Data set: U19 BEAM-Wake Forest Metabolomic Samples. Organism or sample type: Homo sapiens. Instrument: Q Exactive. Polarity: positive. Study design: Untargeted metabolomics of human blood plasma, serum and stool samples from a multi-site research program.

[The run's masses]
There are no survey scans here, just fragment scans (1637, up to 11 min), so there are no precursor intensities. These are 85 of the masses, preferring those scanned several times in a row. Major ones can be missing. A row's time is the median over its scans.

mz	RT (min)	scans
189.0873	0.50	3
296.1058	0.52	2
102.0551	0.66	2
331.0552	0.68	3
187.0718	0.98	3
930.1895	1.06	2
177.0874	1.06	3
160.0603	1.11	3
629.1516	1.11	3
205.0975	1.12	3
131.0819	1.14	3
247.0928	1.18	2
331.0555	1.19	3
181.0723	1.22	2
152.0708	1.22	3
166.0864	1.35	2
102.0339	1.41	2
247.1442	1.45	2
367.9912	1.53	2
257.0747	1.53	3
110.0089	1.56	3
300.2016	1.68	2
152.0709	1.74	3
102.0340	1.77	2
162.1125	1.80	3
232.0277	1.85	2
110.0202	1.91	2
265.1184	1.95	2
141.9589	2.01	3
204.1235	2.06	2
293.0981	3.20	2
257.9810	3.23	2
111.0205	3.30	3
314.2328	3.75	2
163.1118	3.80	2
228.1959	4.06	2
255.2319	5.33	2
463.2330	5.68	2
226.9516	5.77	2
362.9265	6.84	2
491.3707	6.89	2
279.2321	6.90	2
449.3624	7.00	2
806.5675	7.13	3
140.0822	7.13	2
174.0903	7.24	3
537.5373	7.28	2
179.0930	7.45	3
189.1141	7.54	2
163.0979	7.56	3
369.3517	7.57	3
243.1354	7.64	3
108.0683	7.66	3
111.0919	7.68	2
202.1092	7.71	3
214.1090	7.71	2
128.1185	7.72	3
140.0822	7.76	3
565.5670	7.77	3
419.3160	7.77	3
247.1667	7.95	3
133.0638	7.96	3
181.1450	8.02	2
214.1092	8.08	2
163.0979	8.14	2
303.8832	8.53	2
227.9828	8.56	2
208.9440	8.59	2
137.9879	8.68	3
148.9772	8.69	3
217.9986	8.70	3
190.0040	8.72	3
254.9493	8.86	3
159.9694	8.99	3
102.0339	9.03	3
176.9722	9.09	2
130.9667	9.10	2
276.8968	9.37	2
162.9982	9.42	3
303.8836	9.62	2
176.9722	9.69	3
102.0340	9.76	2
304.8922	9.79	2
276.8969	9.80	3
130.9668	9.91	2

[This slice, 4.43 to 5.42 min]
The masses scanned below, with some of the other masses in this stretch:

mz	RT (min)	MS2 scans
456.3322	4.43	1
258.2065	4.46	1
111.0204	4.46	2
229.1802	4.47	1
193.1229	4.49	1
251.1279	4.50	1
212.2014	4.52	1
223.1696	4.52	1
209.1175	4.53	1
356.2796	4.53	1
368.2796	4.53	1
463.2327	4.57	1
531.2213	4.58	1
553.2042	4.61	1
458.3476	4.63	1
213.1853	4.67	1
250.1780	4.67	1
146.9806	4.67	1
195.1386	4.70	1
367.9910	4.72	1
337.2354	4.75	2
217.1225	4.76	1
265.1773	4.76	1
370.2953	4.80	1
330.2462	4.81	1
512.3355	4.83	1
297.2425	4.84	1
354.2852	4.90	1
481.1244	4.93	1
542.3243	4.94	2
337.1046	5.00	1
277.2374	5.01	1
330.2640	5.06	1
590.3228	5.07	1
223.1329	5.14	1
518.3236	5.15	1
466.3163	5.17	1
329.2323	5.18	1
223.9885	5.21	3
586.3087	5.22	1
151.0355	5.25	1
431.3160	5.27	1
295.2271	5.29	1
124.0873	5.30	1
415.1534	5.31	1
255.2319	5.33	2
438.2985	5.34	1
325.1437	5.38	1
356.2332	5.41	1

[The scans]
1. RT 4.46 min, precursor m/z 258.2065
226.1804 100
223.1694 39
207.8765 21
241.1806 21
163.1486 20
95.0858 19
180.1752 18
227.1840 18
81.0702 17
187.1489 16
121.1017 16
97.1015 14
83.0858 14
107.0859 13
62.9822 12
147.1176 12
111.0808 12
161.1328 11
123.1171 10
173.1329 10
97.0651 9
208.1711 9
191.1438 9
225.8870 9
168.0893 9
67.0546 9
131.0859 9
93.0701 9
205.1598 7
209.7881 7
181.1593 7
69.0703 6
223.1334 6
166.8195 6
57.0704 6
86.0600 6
Ion formula C14H28NO3+; adduct and structure open. Confidence 0.99.
Fragment ions: 241.1806 = C14H25O3+ (loss of NH3); 226.1804 = C13H24NO2+ (loss of CH4O); 223.1694 = C14H23O2+ (loss of H2O + NH3); 205.1598 = C14H21O+ (loss of 2 H2O + NH3); 191.1438 = C13H19O+; 187.1489 = C14H19+; 181.1593 = C12H21O+ (loss of C2H7NO2); 180.1752 = C12H22N+ (loss of C2H6O3); 173.1329 = C13H17+; 163.1486 = C12H19+; 161.1328 = C12H17+; 147.1176 = C11H15+; 131.0859 = C10H11+; 123.1171 = C9H15+ (loss of C5H13NO3); 121.1017 = C9H13+; 111.0808 = C7H11O+ (loss of C7H17NO2); 107.0859 = C8H11+; 97.1015 = C7H13+ (loss of C7H15NO3); 97.0651 = C6H9O+ (loss of C8H19NO2); 95.0858 = C7H11+ (loss of C7H17NO3); 93.0701 = C7H9+; 86.0600 = C4H8NO+ (loss of C10H20O2); 83.0858 = C6H11+ (loss of C8H17NO3); 81.0702 = C6H9+ (loss of C8H19NO3); 69.0703 = C5H9+ (loss of C9H19NO3); 67.0546 = C5H7+ (loss of C9H21NO3); 57.0704 = C4H9+

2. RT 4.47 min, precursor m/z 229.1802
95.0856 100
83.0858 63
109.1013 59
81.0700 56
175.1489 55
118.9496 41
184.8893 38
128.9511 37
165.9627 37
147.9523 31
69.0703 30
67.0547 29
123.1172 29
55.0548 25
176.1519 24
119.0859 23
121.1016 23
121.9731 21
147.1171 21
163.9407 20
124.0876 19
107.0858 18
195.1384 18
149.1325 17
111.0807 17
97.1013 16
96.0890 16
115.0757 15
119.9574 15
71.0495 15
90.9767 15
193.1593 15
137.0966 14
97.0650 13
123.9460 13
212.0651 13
Likely formula C13H24O3 ([M+H]+, ion C13H25O3+). Confidence 0.88.
Fragment ions: 195.1384 = C12H19O2+; 193.1593 = C13H21O+ (loss of 2 H2O); 175.1489 = C13H19+ (loss of 3 H2O); 149.1325 = C11H17+; 147.1171 = C11H15+; 123.1172 = C9H15+ (loss of C4H10O3); 121.1016 = C9H13+; 119.0859 = C9H11+; 115.0757 = C6H11O2+ (loss of C7H14O); 111.0807 = C7H11O+ (loss of C6H14O2); 109.1013 = C8H13+ (loss of C5H12O3); 107.0858 = C8H11+; 97.1013 = C7H13+ (loss of C6H12O3); 97.0650 = C6H9O+ (loss of C7H16O2); 95.0856 = C7H11+ (loss of C6H14O3); 83.0858 = C6H11+ (loss of C7H14O3); 81.0700 = C6H9+ (loss of C7H16O3); 71.0495 = C4H7O+ (loss of C9H18O2); 69.0703 = C5H9+ (loss of C8H16O3); 67.0547 = C5H7+ (loss of C8H18O3); 55.0548 = C4H7+ (loss of C9H18O3)

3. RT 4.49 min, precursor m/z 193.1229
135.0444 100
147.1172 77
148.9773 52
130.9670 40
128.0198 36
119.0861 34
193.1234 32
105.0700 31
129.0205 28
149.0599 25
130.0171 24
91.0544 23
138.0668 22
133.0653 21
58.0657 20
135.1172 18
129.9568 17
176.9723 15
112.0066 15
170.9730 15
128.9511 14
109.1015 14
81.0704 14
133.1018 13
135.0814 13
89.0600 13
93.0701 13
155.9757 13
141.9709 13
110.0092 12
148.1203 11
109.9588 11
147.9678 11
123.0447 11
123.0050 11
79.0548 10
Ion formula probably C12H17O2+. Confidence 0.84.
Candidates for C12H16O2 [M+H]+, with the chance of each: Benzyl isovalerate, CC(C)CC(=O)OCc1ccccc1: 0.15; ibufenac, CC(C)Cc1ccc(CC(=O)O)cc1: 0.08; Senkyunolide A, CCCCC1OC(=O)C2=C1CCC=C2: 0.07; other: 0.70
Fragment ions: 193.1234 = C12H17O2+ (precursor); 149.0599 = C9H9O2+ (loss of C3H8); 147.1172 = C11H15+ (loss of CH2O2); 138.0668 = C8H10O2+•; 135.1172 = C10H15+ (loss of C2H2O2); 135.0814 = C9H11O+ (loss of C3H6O); 135.0444 = C8H7O2+ (loss of C4H10); 133.1018 = C10H13+ (loss of C2H4O2); 133.0653 = C9H9O+ (loss of C3H8O); 123.0447 = C7H7O2+ (loss of C5H10); 119.0861 = C9H11+ (loss of C3H6O2); 109.1015 = C8H13+ (loss of C4H4O2); 105.0700 = C8H9+ (loss of C4H8O2); 93.0701 = C7H9+ (loss of C5H8O2); 91.0544 = C7H7+ (loss of C5H10O2); 81.0704 = C6H9+ (loss of C6H8O2); 79.0548 = C6H7+ (loss of C6H10O2)

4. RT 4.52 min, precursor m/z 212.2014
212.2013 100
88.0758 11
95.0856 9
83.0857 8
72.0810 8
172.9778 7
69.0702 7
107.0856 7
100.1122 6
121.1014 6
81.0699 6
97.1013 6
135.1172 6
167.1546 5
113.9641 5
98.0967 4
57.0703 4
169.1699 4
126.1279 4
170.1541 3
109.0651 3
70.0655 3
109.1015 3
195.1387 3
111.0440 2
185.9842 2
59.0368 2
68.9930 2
Ion formula probably C13H26NO+. Confidence 0.66.
Fragment ions: 212.2013 = C13H26NO+ (precursor); 170.1541 = C10H20NO+ (loss of C3H6); 135.1172 = C10H15+; 126.1279 = C8H16N+ (loss of C5H10O); 109.1015 = C8H13+ (loss of C5H13NO); 109.0651 = C7H9O+; 107.0856 = C8H11+; 100.1122 = C6H14N+ (loss of C7H12O); 98.0967 = C6H12N+ (loss of C7H14O); 97.1013 = C7H13+ (loss of C6H13NO); 95.0856 = C7H11+ (loss of C6H15NO); 88.0758 = C4H10NO+ (loss of C9H16); 83.0857 = C6H11+ (loss of C7H15NO); 81.0699 = C6H9+ (loss of C7H17NO); 72.0810 = C4H10N+ (loss of C9H16O); 70.0655 = C4H8N+ (loss of C9H18O); 69.0702 = C5H9+ (loss of C8H17NO); 57.0703 = C4H9+ (loss of C9H17NO)

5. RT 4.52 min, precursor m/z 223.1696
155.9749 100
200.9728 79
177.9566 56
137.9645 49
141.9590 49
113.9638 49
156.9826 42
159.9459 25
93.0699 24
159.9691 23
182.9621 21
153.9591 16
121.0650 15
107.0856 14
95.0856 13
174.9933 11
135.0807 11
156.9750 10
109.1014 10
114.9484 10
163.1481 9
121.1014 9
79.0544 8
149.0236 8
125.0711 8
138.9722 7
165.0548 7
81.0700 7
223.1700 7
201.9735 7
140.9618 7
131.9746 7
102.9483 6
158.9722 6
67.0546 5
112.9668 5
Ion formula probably C14H23O2+. Some main peaks are unassigned, so the spectrum may be mixed.

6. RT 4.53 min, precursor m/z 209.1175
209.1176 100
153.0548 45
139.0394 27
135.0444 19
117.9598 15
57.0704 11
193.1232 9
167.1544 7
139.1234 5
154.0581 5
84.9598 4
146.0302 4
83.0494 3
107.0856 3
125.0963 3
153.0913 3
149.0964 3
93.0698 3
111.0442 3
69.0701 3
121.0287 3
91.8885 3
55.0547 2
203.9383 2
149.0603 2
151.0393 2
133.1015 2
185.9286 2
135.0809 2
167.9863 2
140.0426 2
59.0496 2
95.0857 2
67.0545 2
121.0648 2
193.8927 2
Ion formula C12H17O3+; adduct and structure open. Confidence 1.00.
Fragment ions: 209.1176 = C12H17O3+ (precursor); 153.0913 = C9H13O2+ (loss of C3H4O); 153.0548 = C8H9O3+ (loss of C4H8); 151.0393 = C8H7O3+ (loss of C4H10); 149.0964 = C10H13O+ (loss of C2H4O2); 149.0603 = C9H9O2+ (loss of C3H8O); 139.0394 = C7H7O3+ (loss of C5H10); 135.0809 = C9H11O+ (loss of C3H6O2); 135.0444 = C8H7O2+ (loss of C4H10O); 133.1015 = C10H13+ (loss of C2H4O3); 125.0963 = C8H13O+ (loss of C4H4O2); 121.0648 = C8H9O+ (loss of C4H8O2); 121.0287 = C7H5O2+ (loss of C5H12O); 111.0442 = C6H7O2+ (loss of C6H10O); 107.0856 = C8H11+ (loss of C4H6O3); 95.0857 = C7H11+ (loss of C5H6O3); 93.0698 = C7H9+ (loss of C5H8O3); 83.0494 = C5H7O+ (loss of C7H10O2); 69.0701 = C5H9+ (loss of C7H8O3); 67.0545 = C5H7+ (loss of C7H10O3); 59.0496 = C3H7O+ (loss of C9H10O2); 57.0704 = C4H9+ (loss of C8H8O3); 55.0547 = C4H7+ (loss of C8H10O3)

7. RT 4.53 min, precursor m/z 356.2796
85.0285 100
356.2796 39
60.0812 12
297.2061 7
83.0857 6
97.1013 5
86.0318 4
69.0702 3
Fragments are those of a acylcarnitine. Mass fits CAR 13:1, C20H37NO4, as [M+H]+.
Fragment ions: 356.2796 = C20H38NO4+ (precursor); 297.2061 = C17H29O4+ (loss of C3H9N); 97.1013 = C7H13+; 85.0285 = C4H5O2+; 83.0857 = C6H11+; 60.0812 = C3H10N+

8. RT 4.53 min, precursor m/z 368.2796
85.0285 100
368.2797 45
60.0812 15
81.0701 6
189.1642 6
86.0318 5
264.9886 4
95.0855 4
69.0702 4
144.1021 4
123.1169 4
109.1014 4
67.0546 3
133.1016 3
Level 3: CAR 14:2 | C21H37NO4 | [M+H]+.
Fragment ions: 368.2797 = C21H38NO4+ (precursor); 189.1642 = C14H21+ (loss of C7H17NO4); 95.0855 = C7H11+; 85.0285 = C4H5O2+; 81.0701 = C6H9+; 69.0702 = C5H9+; 60.0812 = C3H10N+

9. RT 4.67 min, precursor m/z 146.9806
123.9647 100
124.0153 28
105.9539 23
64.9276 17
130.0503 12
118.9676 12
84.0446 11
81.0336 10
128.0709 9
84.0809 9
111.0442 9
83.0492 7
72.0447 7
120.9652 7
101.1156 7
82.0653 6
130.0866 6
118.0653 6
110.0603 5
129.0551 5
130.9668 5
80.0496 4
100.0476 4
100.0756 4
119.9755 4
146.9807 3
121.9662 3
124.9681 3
Reads as inorganic or metal-containing ion. This scan alone may not settle the call. Confidence 0.78.

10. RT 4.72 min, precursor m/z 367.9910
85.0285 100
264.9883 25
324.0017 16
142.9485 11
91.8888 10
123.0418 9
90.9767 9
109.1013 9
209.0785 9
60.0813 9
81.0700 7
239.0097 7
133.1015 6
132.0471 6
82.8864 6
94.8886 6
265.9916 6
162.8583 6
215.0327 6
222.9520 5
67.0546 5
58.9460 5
Neutral losses: CO2 to 324.0017. Fragments with one fitting formula: 133.1015 C10H13+, 109.1013 C8H13+, 85.0285 C4H5O2+, 81.0700 C6H9+, 67.0546 C5H7+, 60.0813 C3H10N+. Often a marker: 85.0285 (the acylcarnitine marker); isomers are possible. Candidate ion formulas, none certain: C8H13NNaO10P2+, score 0.17. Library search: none.

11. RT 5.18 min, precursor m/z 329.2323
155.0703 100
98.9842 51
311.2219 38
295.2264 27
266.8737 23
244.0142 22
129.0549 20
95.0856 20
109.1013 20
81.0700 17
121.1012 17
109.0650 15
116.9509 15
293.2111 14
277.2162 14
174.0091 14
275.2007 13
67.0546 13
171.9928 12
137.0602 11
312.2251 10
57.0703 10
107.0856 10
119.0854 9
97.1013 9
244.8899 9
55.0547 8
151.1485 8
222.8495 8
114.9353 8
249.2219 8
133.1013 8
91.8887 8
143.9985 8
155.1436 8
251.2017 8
Ion formula probably C18H33O5+. Confidence 0.89.
Fragment ions: 311.2219 = C18H31O4+ (loss of H2O); 293.2111 = C18H29O3+ (loss of 2 H2O); 275.2007 = C18H27O2+ (loss of 3 H2O); 251.2017 = C16H27O2+ (loss of C2H6O3); 249.2219 = C17H29O+ (loss of CH4O4); 155.1436 = C10H19O+ (loss of C8H14O4); 155.0703 = C8H11O3+ (loss of C10H22O2); 151.1485 = C11H19+ (loss of C7H14O5); 137.0602 = C8H9O2+; 133.1013 = C10H13+; 129.0549 = C6H9O3+; 121.1012 = C9H13+; 119.0854 = C9H11+; 109.1013 = C8H13+; 109.0650 = C7H9O+; 107.0856 = C8H11+; 97.1013 = C7H13+; 95.0856 = C7H11+; 81.0700 = C6H9+; 67.0546 = C5H7+; 57.0703 = C4H9+; 55.0547 = C4H7+

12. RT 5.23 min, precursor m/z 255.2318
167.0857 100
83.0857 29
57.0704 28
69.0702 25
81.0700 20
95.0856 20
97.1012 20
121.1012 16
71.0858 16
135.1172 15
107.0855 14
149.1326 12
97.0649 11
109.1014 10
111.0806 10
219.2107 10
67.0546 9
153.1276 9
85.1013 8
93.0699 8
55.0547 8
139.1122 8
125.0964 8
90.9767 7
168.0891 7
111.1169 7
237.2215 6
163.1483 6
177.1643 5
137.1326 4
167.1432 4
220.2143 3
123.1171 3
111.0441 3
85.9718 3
Ion formula C16H31O2+; adduct and structure open. Confidence 1.00.
Fragment ions: 237.2215 = C16H29O+ (loss of H2O); 219.2107 = C16H27+ (loss of 2 H2O); 177.1643 = C13H21+; 153.1276 = C10H17O+ (loss of C6H14O); 139.1122 = C9H15O+ (loss of C7H16O); 137.1326 = C10H17+ (loss of C6H14O2); 135.1172 = C10H15+; 125.0964 = C8H13O+ (loss of C8H18O); 121.1012 = C9H13+; 111.1169 = C8H15+ (loss of C8H16O2); 111.0806 = C7H11O+ (loss of C9H20O); 109.1014 = C8H13+ (loss of C8H18O2); 107.0855 = C8H11+; 97.1012 = C7H13+ (loss of C9H18O2); 97.0649 = C6H9O+ (loss of C10H22O); 95.0856 = C7H11+ (loss of C9H20O2); 93.0699 = C7H9+; 85.1013 = C6H13+ (loss of C10H18O2); 83.0857 = C6H11+ (loss of C10H20O2); 81.0700 = C6H9+ (loss of C10H22O2); 71.0858 = C5H11+ (loss of C11H20O2); 69.0702 = C5H9+ (loss of C11H22O2); 67.0546 = C5H7+ (loss of C11H24O2); 57.0704 = C4H9+ (loss of C12H22O2); 55.0547 = C4H7+

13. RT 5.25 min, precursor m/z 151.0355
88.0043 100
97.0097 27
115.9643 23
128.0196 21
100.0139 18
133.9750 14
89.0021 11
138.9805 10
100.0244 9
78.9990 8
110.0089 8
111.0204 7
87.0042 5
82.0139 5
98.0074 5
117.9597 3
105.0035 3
Probably not a sample metabolite as such: magnesium adduct ion, MgC5H7N2O2+. This scan alone may not settle the call. Confidence 0.77.

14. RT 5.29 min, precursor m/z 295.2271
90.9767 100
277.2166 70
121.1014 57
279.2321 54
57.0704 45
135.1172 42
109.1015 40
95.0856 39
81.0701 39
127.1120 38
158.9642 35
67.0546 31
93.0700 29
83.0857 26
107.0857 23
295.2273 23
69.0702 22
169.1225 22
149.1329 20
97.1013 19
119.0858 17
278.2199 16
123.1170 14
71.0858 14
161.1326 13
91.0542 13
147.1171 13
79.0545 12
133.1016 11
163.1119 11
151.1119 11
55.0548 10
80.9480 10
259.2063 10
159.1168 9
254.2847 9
Ion formula C18H31O3+; adduct and structure open. Confidence 1.00.
Fragment ions: 295.2273 = C18H31O3+ (precursor); 277.2166 = C18H29O2+ (loss of H2O); 259.2063 = C18H27O+ (loss of 2 H2O); 169.1225 = C10H17O2+ (loss of C8H14O); 163.1119 = C11H15O+ (loss of C7H16O2); 161.1326 = C12H17+ (loss of C6H14O3); 159.1168 = C12H15+; 151.1119 = C10H15O+ (loss of C8H16O2); 149.1329 = C11H17+ (loss of C7H14O3); 147.1171 = C11H15+ (loss of C7H16O3); 135.1172 = C10H15+ (loss of C8H16O3); 133.1016 = C10H13+ (loss of C8H18O3); 127.1120 = C8H15O+ (loss of C10H16O2); 123.1170 = C9H15+ (loss of C9H16O3); 121.1014 = C9H13+ (loss of C9H18O3); 119.0858 = C9H11+ (loss of C9H20O3); 109.1015 = C8H13+ (loss of C10H18O3); 107.0857 = C8H11+ (loss of C10H20O3); 97.1013 = C7H13+ (loss of C11H18O3); 95.0856 = C7H11+; 93.0700 = C7H9+; 91.0542 = C7H7+; 83.0857 = C6H11+; 81.0701 = C6H9+; 79.0545 = C6H7+; 71.0858 = C5H11+; 69.0702 = C5H9+; 67.0546 = C5H7+; 57.0704 = C4H9+; 55.0548 = C4H7+

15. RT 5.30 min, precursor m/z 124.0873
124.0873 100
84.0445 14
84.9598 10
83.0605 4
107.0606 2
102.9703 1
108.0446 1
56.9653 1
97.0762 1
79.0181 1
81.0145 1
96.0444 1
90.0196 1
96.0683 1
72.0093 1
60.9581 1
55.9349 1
Ion formula probably C6H10N3+. This spectrum alone may not be enough to confirm it.

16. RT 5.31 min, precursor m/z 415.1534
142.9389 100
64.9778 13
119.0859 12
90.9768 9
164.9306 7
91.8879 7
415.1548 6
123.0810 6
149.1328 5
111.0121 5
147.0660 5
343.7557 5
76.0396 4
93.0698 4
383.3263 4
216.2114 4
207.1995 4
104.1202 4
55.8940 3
Fragments with one fitting formula: 149.1328 C11H17+, 123.0810 C8H11O+, 119.0859 C9H11+. No formula scored well. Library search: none.

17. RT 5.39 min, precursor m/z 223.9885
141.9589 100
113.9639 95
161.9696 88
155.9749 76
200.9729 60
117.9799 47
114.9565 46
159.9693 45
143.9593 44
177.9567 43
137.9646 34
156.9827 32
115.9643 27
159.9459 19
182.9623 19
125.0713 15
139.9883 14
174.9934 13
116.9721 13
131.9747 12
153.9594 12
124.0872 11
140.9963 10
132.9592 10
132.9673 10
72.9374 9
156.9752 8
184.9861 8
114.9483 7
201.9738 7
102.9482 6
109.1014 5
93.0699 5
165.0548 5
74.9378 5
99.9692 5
Reads as inorganic or metal-containing ion. Confidence 0.80.

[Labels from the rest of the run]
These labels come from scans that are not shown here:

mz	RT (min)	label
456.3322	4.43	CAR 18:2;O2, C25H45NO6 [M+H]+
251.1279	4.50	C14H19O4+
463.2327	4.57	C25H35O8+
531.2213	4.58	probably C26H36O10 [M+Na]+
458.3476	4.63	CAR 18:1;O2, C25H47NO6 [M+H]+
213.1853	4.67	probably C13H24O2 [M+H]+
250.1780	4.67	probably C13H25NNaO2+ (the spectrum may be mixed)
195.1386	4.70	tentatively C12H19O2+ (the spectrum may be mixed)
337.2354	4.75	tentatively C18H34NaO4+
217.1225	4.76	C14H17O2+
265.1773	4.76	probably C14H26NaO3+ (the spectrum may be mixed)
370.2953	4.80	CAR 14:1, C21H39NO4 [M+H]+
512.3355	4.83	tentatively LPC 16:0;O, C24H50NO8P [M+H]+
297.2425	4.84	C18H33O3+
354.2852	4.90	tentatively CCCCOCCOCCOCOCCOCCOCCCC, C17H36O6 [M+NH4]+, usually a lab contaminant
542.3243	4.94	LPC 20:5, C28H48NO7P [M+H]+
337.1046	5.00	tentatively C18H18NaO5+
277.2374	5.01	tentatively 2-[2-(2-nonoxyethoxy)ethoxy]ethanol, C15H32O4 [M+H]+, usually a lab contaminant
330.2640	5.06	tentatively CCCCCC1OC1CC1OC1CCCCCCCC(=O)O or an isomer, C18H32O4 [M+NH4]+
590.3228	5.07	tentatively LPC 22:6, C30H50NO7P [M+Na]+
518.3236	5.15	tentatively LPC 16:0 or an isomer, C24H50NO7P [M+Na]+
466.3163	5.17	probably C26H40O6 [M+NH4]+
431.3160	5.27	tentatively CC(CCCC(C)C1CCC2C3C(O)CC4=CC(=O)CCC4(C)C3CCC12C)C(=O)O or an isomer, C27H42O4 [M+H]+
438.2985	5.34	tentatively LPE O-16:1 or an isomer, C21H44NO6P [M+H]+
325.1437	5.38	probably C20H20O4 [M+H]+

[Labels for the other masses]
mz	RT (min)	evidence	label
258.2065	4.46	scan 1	C14H28NO3+
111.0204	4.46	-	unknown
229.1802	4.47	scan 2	probably C13H24O3 [M+H]+
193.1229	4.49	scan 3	tentatively C12H17O2+
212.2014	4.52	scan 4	tentatively C13H26NO+
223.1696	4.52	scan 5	tentatively C14H23O2+ (the spectrum may be mixed)
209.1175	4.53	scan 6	C12H17O3+
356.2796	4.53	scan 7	CAR 13:1, C20H37NO4 [M+H]+
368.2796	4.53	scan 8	CAR 14:2, C21H37NO4 [M+H]+
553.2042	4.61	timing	probably [M+2Na-H]+ of the molecule that gives 531.2213 (C26H36O10)
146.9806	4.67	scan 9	probably an inorganic or metal-containing ion
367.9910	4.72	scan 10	unknown
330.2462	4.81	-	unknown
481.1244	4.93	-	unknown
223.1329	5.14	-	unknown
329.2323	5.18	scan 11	tentatively C18H33O5+
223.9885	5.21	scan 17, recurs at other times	probably an inorganic or metal-containing ion (perhaps background, or a peak's tail)
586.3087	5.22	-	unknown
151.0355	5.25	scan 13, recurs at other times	probably a magnesium adduct ion (perhaps background, or a peak's tail)
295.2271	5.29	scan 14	C18H31O3+
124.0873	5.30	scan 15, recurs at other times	tentatively C6H10N3+ (perhaps background, or a peak's tail)
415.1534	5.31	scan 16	unknown
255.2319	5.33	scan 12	C16H31O2+
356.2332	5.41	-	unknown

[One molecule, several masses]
- At 4.58 min, 2 masses probably come from one molecule, C26H36O10: 531.2213 [M+Na]+ and 553.2042 [M+2Na-H]+.